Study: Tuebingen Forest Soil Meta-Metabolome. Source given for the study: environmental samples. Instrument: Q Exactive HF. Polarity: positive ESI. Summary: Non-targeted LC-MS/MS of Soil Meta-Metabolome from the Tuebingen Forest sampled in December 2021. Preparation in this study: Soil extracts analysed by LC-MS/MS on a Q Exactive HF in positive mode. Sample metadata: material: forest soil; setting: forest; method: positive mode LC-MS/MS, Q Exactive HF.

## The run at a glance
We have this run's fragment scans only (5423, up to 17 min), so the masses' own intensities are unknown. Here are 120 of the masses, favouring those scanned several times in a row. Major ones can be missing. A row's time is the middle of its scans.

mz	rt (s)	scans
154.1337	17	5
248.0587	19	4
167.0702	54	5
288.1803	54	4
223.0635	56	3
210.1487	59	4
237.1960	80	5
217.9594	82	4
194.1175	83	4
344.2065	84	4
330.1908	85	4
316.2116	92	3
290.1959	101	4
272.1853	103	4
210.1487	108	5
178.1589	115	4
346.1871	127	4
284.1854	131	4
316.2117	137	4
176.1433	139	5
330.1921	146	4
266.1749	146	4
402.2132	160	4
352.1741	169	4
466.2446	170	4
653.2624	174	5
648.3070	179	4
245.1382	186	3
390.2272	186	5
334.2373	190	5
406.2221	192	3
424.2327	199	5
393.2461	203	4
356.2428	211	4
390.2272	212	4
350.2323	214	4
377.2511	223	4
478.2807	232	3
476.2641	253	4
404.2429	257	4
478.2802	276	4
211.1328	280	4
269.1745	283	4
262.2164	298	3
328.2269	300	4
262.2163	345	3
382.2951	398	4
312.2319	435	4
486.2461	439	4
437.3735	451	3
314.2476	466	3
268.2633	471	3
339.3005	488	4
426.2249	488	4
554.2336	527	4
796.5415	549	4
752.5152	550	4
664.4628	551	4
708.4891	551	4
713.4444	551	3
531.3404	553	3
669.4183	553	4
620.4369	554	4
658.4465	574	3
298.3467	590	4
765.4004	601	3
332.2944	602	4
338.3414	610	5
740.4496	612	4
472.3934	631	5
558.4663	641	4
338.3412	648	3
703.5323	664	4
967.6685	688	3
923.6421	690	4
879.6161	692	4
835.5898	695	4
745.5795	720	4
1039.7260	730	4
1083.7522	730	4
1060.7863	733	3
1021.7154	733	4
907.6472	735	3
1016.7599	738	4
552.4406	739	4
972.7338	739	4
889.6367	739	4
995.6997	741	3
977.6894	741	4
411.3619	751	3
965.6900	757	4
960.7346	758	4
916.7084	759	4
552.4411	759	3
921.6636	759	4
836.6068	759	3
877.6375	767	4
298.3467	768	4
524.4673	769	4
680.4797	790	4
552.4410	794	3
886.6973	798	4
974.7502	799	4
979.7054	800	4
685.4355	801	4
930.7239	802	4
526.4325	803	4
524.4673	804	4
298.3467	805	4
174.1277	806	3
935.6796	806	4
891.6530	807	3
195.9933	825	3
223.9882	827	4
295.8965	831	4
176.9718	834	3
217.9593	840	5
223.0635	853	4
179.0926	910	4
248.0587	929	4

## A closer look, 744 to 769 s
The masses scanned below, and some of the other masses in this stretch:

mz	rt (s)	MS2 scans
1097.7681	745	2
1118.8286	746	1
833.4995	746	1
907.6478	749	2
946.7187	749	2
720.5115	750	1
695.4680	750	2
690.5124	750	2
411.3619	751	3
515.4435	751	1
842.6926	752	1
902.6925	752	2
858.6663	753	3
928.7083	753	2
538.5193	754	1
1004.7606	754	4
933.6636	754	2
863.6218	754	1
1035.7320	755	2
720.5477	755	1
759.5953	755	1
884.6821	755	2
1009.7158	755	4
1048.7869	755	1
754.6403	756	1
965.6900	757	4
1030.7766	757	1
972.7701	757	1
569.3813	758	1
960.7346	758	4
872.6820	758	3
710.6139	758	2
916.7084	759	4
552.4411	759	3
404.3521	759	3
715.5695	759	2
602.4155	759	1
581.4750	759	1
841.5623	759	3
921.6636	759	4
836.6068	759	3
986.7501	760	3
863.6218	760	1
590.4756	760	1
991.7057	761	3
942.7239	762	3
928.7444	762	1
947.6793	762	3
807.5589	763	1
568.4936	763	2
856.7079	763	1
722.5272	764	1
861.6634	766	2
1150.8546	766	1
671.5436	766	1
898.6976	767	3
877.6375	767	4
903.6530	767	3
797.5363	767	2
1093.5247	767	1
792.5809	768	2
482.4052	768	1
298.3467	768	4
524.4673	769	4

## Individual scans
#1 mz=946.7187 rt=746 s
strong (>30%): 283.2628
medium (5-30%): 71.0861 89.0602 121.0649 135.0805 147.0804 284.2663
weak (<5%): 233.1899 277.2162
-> Ion C52H100NO13+, likely [M+NH4]+ of C52H96O13; structure open. Class: Benzene and substituted derivatives.
Chance of each structure for C52H96O13 [M+NH4]+:
  CCCCCCCCCCCCCCCC(=O)OCCOCCOCCOCCOCCOCCOCCOCCOCCOCCOCCOc1ccc(CCCCCCCC)cc1: 47%
  other: 53%
Fragment ions:
  283.2628 C18H35O2+
  277.2162 C18H29O2+
  233.1899 C16H25O+
  147.0804 C10H11O+
  135.0805 C9H11O+
  121.0649 C8H9O+
  71.0861 C5H11+

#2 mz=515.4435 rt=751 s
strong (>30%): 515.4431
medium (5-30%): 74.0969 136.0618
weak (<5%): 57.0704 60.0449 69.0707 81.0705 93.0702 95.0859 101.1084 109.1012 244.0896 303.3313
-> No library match. No formula scored well. Low-mass fragments fit 109.1012 C8H13+, 95.0859 C7H11+, 93.0702 C7H9+, 81.0705 C6H9+, 74.0969 C4H12N+, 60.0449 C2H6NO+, 57.0704 C4H9+.

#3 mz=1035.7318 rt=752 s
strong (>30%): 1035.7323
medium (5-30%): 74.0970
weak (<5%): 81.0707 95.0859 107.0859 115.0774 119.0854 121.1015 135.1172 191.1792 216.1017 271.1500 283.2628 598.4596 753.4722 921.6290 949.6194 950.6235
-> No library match. No formula scored well. Low-mass fragments fit 119.0854 C9H11+, 107.0859 C8H11+, 95.0859 C7H11+, 74.0970 C4H12N+.

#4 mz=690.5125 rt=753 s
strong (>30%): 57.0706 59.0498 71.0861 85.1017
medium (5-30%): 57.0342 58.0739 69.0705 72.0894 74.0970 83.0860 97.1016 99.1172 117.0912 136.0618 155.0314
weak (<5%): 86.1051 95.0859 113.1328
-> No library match. No formula scored well. Low-mass fragments fit 117.0912 C6H13O2+, 99.1172 C7H15+, 97.1016 C7H13+, 85.1017 C6H13+, 83.0860 C6H11+.

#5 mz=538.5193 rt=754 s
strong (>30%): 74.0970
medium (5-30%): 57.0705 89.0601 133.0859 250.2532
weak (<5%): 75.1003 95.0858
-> Tentative composition C34H68NO3+.
Fragment ions:
  250.2532 C17H32N+
  74.0970 C4H12N+
  57.0705 C4H9+

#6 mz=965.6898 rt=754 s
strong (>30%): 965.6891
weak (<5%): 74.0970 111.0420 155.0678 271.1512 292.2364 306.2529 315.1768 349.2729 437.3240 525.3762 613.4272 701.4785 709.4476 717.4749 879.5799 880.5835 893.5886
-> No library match. No formula scored well. Low-mass fragments fit 74.0970 C4H12N+.

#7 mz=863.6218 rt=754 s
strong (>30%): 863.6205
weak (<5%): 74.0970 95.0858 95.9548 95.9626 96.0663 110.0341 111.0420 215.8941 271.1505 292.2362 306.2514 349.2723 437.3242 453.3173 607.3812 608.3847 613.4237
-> Composition C48H88NaO11+; not identified further. Another ion of the same compound would help confirm this.

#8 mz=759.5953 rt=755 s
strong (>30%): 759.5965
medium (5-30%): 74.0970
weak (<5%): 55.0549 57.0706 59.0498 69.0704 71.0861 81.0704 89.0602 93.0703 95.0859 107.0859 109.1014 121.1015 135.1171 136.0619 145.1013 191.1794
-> Ion C41H84NaO10+, likely [M+Na]+ of C41H84O10; structure open. Another ion of the same compound would help confirm this.
Fragment ions:
  759.5965 precursor
  191.1794 C14H23+
  109.1014 C8H13+
  107.0859 C8H11+
  95.0859 C7H11+
  93.0703 C7H9+
  81.0704 C6H9+
  71.0861 C5H11+
  69.0704 C5H9+
  59.0498 C3H7O+
  57.0706 C4H9+
  55.0549 C4H7+

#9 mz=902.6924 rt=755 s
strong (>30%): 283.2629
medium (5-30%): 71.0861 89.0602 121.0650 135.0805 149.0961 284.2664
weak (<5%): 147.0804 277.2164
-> Tentatively CCCCCCCCCCCCCCCC(=O)OCCOCCOCCOCCOCCOCCOCCOCCOCCOCCOc1ccc(CCCCCCCC)cc1 or a related isomer (C50H92O12, [M+NH4]+).
Fragment ions:
  283.2629 C18H35O2+
  277.2164 C18H29O2+
  149.0961 C10H13O+
  147.0804 C10H11O+
  135.0805 C9H11O+
  121.0650 C8H9O+
  71.0861 C5H11+

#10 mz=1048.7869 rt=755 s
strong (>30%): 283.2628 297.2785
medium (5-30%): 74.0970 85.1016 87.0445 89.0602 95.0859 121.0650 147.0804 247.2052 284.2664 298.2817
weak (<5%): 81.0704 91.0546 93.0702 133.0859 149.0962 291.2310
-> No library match. No formula scored well. Low-mass fragments fit 121.0650 C8H9O+, 95.0859 C7H11+, 89.0602 C4H9O2+, 87.0445 C4H7O2+, 85.1016 C6H13+.

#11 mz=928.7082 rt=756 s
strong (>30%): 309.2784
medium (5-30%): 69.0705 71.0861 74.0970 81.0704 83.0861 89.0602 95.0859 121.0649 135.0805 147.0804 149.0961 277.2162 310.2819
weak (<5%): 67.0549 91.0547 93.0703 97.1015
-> Tentative composition C52H98NO12+. Another ion of the same compound would help confirm this.
Fragment ions:
  309.2784 C20H37O2+
  277.2162 C18H29O2+
  149.0961 C10H13O+
  147.0804 C10H11O+
  135.0805 C9H11O+
  121.0649 C8H9O+
  97.1015 C7H13+
  95.0859 C7H11+
  91.0547 C7H7+
  83.0861 C6H11+
  81.0704 C6H9+
  74.0970 C4H12N+
  71.0861 C5H11+
  69.0705 C5H9+
  67.0549 C5H7+

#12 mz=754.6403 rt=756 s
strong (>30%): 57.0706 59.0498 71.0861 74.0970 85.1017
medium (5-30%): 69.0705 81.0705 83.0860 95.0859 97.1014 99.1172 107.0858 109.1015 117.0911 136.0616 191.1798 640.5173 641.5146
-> Appears at about the same time as scan 8, and together they fit one molecule, C41H84O10, as [M+Na]+ there and [M+NH4]+ here. That would make the ion C41H88NO10+.
Fragment ions:
  191.1798 C14H23+
  117.0911 C6H13O2+
  109.1015 C8H13+
  107.0858 C8H11+
  99.1172 C7H15+
  97.1014 C7H13+
  95.0859 C7H11+
  85.1017 C6H13+
  83.0860 C6H11+
  81.0705 C6H9+
  71.0861 C5H11+
  69.0705 C5H9+
  59.0498 C3H7O+
  57.0706 C4H9+

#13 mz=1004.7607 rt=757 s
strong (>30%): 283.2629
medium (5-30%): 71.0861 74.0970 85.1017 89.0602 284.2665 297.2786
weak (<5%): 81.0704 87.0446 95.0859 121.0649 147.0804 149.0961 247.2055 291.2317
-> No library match. No formula scored well. Low-mass fragments fit 89.0602 C4H9O2+, 85.1017 C6H13+.

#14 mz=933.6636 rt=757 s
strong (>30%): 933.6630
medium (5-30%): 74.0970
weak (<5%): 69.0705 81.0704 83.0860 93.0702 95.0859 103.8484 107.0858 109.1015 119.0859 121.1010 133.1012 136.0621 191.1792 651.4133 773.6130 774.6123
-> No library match. No formula scored well. Low-mass fragments fit 119.0859 C9H11+, 109.1015 C8H13+, 107.0858 C8H11+, 95.0859 C7H11+, 93.0702 C7H9+, 83.0860 C6H11+, 81.0704 C6H9+.

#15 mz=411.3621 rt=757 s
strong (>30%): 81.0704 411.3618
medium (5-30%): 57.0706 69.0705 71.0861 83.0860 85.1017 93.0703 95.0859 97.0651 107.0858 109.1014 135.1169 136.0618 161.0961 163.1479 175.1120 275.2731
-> Ion C29H47O+, likely [M+H]+ of C29H46O; structure open. Class: Steroids and steroid derivatives.
Chance of each structure for C29H46O [M+H]+:
  Stigmasta-4,6-dien-3-one, CCC(CCC(C)C1CCC2C3C=CC4=CC(=O)CCC4(C)C3CCC12C)C(C)C: 28%
  Stigmasta-3,5-dien-7-one, CCC(CCC(C)C1CCC2C3C(=O)C=C4C=CCCC4(C)C3CCC12C)C(C)C: 8%
  2,4-Methylene cholesterol, C=C1CC2(C)C(=CCC3C2CCC2(C)C(C(C)CCCC(C)C)CCC32)C(=C)C1O: 3%
  other: 61%
Fragment ions:
  411.3618 precursor
  275.2731 C20H35+
  175.1120 C12H15O+
  163.1479 C12H19+
  161.0961 C11H13O+
  109.1014 C8H13+
  107.0858 C8H11+
  97.0651 C6H9O+
  95.0859 C7H11+
  93.0703 C7H9+
  85.1017 C6H13+
  83.0860 C6H11+
  81.0704 C6H9+
  71.0861 C5H11+
  69.0705 C5H9+
  57.0706 C4H9+

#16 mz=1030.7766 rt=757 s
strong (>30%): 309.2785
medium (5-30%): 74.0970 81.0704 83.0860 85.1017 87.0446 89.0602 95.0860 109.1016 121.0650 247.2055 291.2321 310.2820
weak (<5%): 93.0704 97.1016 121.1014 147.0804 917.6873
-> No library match. No formula scored well. Low-mass fragments fit 121.0650 C8H9O+, 109.1016 C8H13+, 95.0860 C7H11+, 89.0602 C4H9O2+, 87.0446 C4H7O2+, 85.1017 C6H13+, 83.0860 C6H11+, 81.0704 C6H9+.

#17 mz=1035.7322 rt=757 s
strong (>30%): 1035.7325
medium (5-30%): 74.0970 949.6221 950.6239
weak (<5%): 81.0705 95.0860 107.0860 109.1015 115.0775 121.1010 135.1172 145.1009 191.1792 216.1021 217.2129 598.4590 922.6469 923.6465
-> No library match. No formula scored well. Low-mass fragments fit 109.1015 C8H13+, 107.0860 C8H11+, 95.0860 C7H11+.

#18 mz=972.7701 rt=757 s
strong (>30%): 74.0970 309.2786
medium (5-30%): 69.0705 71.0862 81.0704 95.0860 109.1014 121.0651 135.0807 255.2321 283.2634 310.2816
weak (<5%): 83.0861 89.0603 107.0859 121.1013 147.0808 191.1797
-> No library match. No formula scored well. Low-mass fragments fit 135.0807 C9H11O+, 121.0651 C8H9O+, 109.1014 C8H13+, 95.0860 C7H11+, 81.0704 C6H9+.

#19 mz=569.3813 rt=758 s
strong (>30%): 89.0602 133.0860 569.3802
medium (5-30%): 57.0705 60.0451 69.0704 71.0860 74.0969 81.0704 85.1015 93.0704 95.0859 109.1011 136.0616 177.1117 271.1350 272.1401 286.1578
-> Tentatively Tris(2-ethylhexyl)trimellitate, CCCCC(CC)COC(=O)c1ccc(C(=O)OCC(CC)CCCC)c(C(=O)OCC(CC)CCCC)c1 or a related isomer (C33H54O6, [M+Na]+). The call may need more than this one scan.
Chance of each structure for C33H54O6 [M+Na]+:
  Tris(2-ethylhexyl)trimellitate, CCCCC(CC)COC(=O)c1ccc(C(=O)OCC(CC)CCCC)c(C(=O)OCC(CC)CCCC)c1: 14%
  trioctyl benzene-1,2,4-tricarboxylate, CCCCCCCCOC(=O)c1ccc(C(=O)OCCCCCCCC)c(C(=O)OCCCCCCCC)c1: 11%
  tris(6-methylheptyl) benzene-1,3,5-tricarboxylate, CC(C)CCCCCOC(=O)c1cc(C(=O)OCCCCCC(C)C)cc(C(=O)OCCCCCC(C)C)c1: 4%
  tris(2-ethylhexyl) benzene-1,3,5-tricarboxylate, CCCCC(CC)COC(=O)c1cc(C(=O)OCC(CC)CCCC)cc(C(=O)OCC(CC)CCCC)c1: 3%
  other: 68%
Fragment ions:
  569.3802 precursor
  109.1011 C8H13+
  95.0859 C7H11+
  93.0704 C7H9+
  85.1015 C6H13+
  81.0704 C6H9+
  71.0860 C5H11+
  69.0704 C5H9+
  57.0705 C4H9+

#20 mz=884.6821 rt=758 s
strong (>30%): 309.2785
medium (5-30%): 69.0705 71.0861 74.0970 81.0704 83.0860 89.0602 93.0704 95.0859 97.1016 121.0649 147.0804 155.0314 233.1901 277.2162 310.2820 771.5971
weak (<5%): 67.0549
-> Ion C50H94NO11+, likely [M+NH4]+ of C50H90O11; structure open.
Chance of each structure for C50H90O11 [M+NH4]+:
  CCCCCCCCC=CCCCCCCCC(=O)OCCOCCOCCOCCOCCOCCOCCOCCOCCOc1ccc(CCCCCCCC)cc1 (in silico): 20%
  other: 80%
Fragment ions:
  771.5971 C44H83O10+
  309.2785 C20H37O2+
  277.2162 C18H29O2+
  233.1901 C16H25O+
  147.0804 C10H11O+
  121.0649 C8H9O+
  97.1016 C7H13+
  95.0859 C7H11+
  93.0704 C7H9+
  83.0860 C6H11+
  81.0704 C6H9+
  71.0861 C5H11+
  69.0705 C5H9+
  67.0549 C5H7+

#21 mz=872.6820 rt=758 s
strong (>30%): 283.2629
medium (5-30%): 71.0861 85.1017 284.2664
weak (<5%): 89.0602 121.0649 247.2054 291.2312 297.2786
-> Likely CCCCCCCCCCCCCCCC(=O)OCCOCCOCCOCCOCCOCCOCCOCCOCCOc1ccc(CCCCCCCCC)cc1 or a close isomer (C49H90O11, [M+NH4]+). Class: Benzene and substituted derivatives.
Fragment ions:
  297.2786 C19H37O2+
  283.2629 C18H35O2+
  247.2054 C17H27O+
  121.0649 C8H9O+
  85.1017 C6H13+
  71.0861 C5H11+

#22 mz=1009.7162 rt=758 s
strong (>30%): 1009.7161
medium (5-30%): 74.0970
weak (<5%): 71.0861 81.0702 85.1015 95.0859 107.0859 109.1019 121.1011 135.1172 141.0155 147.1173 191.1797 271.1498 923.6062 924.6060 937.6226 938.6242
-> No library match. No formula scored well. Low-mass fragments fit 107.0859 C8H11+, 95.0859 C7H11+, 85.1015 C6H13+, 81.0702 C6H9+.

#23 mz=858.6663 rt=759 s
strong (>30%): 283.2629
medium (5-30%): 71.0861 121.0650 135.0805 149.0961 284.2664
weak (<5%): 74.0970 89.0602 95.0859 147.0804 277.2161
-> Likely CCCCCCCCCCCCCCCC(=O)OCCOCCOCCOCCOCCOCCOCCOCCOCCOc1ccc(CCCCCCCC)cc1 or a close isomer (C48H88O11, [M+NH4]+).
Fragment ions:
  283.2629 C18H35O2+
  149.0961 C10H13O+
  147.0804 C10H11O+
  135.0805 C9H11O+
  121.0650 C8H9O+
  71.0861 C5H11+

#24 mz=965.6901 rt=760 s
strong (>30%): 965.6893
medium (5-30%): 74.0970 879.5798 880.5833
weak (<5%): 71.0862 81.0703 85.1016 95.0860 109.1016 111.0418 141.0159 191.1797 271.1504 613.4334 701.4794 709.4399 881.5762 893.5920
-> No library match. No formula scored well. Low-mass fragments fit 109.1016 C8H13+, 95.0860 C7H11+, 85.1016 C6H13+, 81.0703 C6H9+.

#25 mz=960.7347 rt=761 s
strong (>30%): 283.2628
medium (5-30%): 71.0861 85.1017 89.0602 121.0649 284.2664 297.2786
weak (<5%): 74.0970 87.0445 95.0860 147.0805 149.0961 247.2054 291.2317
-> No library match. No formula scored well. Low-mass fragments fit 121.0649 C8H9O+, 89.0602 C4H9O2+, 85.1017 C6H13+.

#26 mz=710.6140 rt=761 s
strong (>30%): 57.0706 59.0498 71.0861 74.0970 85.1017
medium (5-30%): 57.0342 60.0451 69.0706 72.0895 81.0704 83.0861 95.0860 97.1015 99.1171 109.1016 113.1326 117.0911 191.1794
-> Tentative composition C39H84NO9+.
Fragment ions:
  191.1794 C14H23+
  117.0911 C6H13O2+
  113.1326 C8H17+
  109.1016 C8H13+
  99.1171 C7H15+
  97.1015 C7H13+
  95.0860 C7H11+
  85.1017 C6H13+
  83.0861 C6H11+
  81.0704 C6H9+
  71.0861 C5H11+
  69.0706 C5H9+
  59.0498 C3H7O+
  57.0706 C4H9+
  57.0342 C3H5O+

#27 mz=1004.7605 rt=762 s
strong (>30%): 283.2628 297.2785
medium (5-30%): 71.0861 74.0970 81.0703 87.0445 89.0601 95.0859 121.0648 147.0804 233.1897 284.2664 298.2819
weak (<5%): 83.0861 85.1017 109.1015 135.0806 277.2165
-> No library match. No formula scored well. Low-mass fragments fit 121.0648 C8H9O+, 95.0859 C7H11+, 89.0601 C4H9O2+, 87.0445 C4H7O2+, 81.0703 C6H9+, 74.0970 C4H12N+.

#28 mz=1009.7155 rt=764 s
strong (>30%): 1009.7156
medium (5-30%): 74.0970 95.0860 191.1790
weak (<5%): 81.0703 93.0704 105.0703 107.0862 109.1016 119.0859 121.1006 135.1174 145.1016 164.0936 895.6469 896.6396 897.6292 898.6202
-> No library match. No formula scored well. Low-mass fragments fit 164.0936 C7H10N5+, 119.0859 C9H11+, 109.1016 C8H13+, 105.0703 C8H9+, 95.0860 C7H11+, 93.0704 C7H9+, 81.0703 C6H9+, 74.0970 C4H12N+.

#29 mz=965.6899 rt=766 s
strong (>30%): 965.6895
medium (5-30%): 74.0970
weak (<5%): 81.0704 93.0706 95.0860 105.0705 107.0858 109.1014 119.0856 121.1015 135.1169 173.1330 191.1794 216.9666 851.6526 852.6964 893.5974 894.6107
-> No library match. No formula scored well. Low-mass fragments fit 119.0856 C9H11+, 109.1014 C8H13+, 107.0858 C8H11+, 95.0860 C7H11+, 81.0704 C6H9+.

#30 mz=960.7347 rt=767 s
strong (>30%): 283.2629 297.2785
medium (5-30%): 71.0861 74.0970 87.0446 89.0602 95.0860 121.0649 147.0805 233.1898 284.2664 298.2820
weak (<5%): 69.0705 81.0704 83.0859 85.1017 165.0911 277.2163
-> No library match. No formula scored well. Low-mass fragments fit 121.0649 C8H9O+, 95.0860 C7H11+, 89.0602 C4H9O2+, 87.0446 C4H7O2+.

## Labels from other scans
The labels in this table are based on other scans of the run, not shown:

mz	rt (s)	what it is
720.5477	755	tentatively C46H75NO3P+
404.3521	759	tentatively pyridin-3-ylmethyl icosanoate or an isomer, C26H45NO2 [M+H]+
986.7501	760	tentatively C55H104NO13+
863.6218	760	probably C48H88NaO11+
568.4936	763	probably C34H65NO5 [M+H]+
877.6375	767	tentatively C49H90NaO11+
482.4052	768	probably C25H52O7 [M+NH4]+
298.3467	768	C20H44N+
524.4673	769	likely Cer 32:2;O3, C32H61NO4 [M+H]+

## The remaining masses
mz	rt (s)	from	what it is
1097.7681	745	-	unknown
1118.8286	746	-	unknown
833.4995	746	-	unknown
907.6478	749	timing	probably [M+Na]+ of the molecule that gives 902.6925 (C50H92O12), usually a lab contaminant
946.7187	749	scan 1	probably C52H96O13 [M+NH4]+
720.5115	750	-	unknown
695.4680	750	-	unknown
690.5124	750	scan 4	unknown
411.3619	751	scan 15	probably C29H46O [M+H]+
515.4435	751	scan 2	unknown
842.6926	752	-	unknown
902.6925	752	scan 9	tentatively CCCCCCCCCCCCCCCC(=O)OCCOCCOCCOCCOCCOCCOCCOCCOCCOCCOc1ccc(CCCCCCCC)cc1 or an isomer, C50H92O12 [M+NH4]+, usually a lab contaminant
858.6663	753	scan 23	likely CCCCCCCCCCCCCCCC(=O)OCCOCCOCCOCCOCCOCCOCCOCCOCCOc1ccc(CCCCCCCC)cc1 or an isomer, C48H88O11 [M+NH4]+, usually a lab contaminant
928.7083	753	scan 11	tentatively C52H98NO12+
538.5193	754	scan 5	tentatively C34H68NO3+
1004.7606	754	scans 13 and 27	unknown
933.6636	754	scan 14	unknown
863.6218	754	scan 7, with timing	probably [M+Na]+ of the molecule that gives 858.6663 (C48H88O11), usually a lab contaminant
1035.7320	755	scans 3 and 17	unknown
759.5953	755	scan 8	probably C41H84O10 [M+Na]+
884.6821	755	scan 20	probably C50H90O11 [M+NH4]+
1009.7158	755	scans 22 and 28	unknown
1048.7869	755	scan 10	unknown
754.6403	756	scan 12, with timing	probably [M+NH4]+ of the molecule that gives 759.5953 (C41H84O10)
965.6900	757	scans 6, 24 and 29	unknown
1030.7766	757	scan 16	unknown
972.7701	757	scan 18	unknown
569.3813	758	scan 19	tentatively Tris(2-ethylhexyl)trimellitate or an isomer, C33H54O6 [M+Na]+, usually a lab contaminant
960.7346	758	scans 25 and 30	unknown
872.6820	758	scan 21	likely CCCCCCCCCCCCCCCC(=O)OCCOCCOCCOCCOCCOCCOCCOCCOCCOc1ccc(CCCCCCCCC)cc1 or an isomer, C49H90O11 [M+NH4]+, usually a lab contaminant
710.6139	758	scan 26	tentatively C39H84NO9+
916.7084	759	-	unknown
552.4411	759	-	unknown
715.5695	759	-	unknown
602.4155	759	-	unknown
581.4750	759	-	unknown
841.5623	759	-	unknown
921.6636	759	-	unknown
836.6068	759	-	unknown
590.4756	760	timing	probably [M+Na]+ of the molecule that gives 568.4936 (C34H65NO5)
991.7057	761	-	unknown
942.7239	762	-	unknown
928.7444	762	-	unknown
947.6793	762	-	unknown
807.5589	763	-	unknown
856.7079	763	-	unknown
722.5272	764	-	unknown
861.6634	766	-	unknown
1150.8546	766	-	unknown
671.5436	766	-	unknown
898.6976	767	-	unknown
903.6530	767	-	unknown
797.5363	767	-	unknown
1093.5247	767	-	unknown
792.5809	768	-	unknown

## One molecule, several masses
- At 752 s, 2 masses probably come from one molecule, tentatively CCCCCCCCCCCCCCCC(=O)OCCOCCOCCOCCOCCOCCOCCOCCOCCOCCOc1ccc(CCCCCCCC)cc1 or an isomer (C50H92O12), usually a lab contaminant: 902.6925 [M+NH4]+ and 907.6478 [M+Na]+.
- At 753 s, 2 masses probably come from one molecule, likely CCCCCCCCCCCCCCCC(=O)OCCOCCOCCOCCOCCOCCOCCOCCOCCOc1ccc(CCCCCCCC)cc1 or an isomer (C48H88O11), usually a lab contaminant: 858.6663 [M+NH4]+ and 863.6218 [M+Na]+.
- At 755 s, 2 masses probably come from one molecule, C41H84O10: 759.5953 [M+Na]+ and 754.6403 [M+NH4]+.
- At 763 s, 2 masses probably come from one molecule, C34H65NO5: 568.4936 [M+H]+ and 590.4756 [M+Na]+.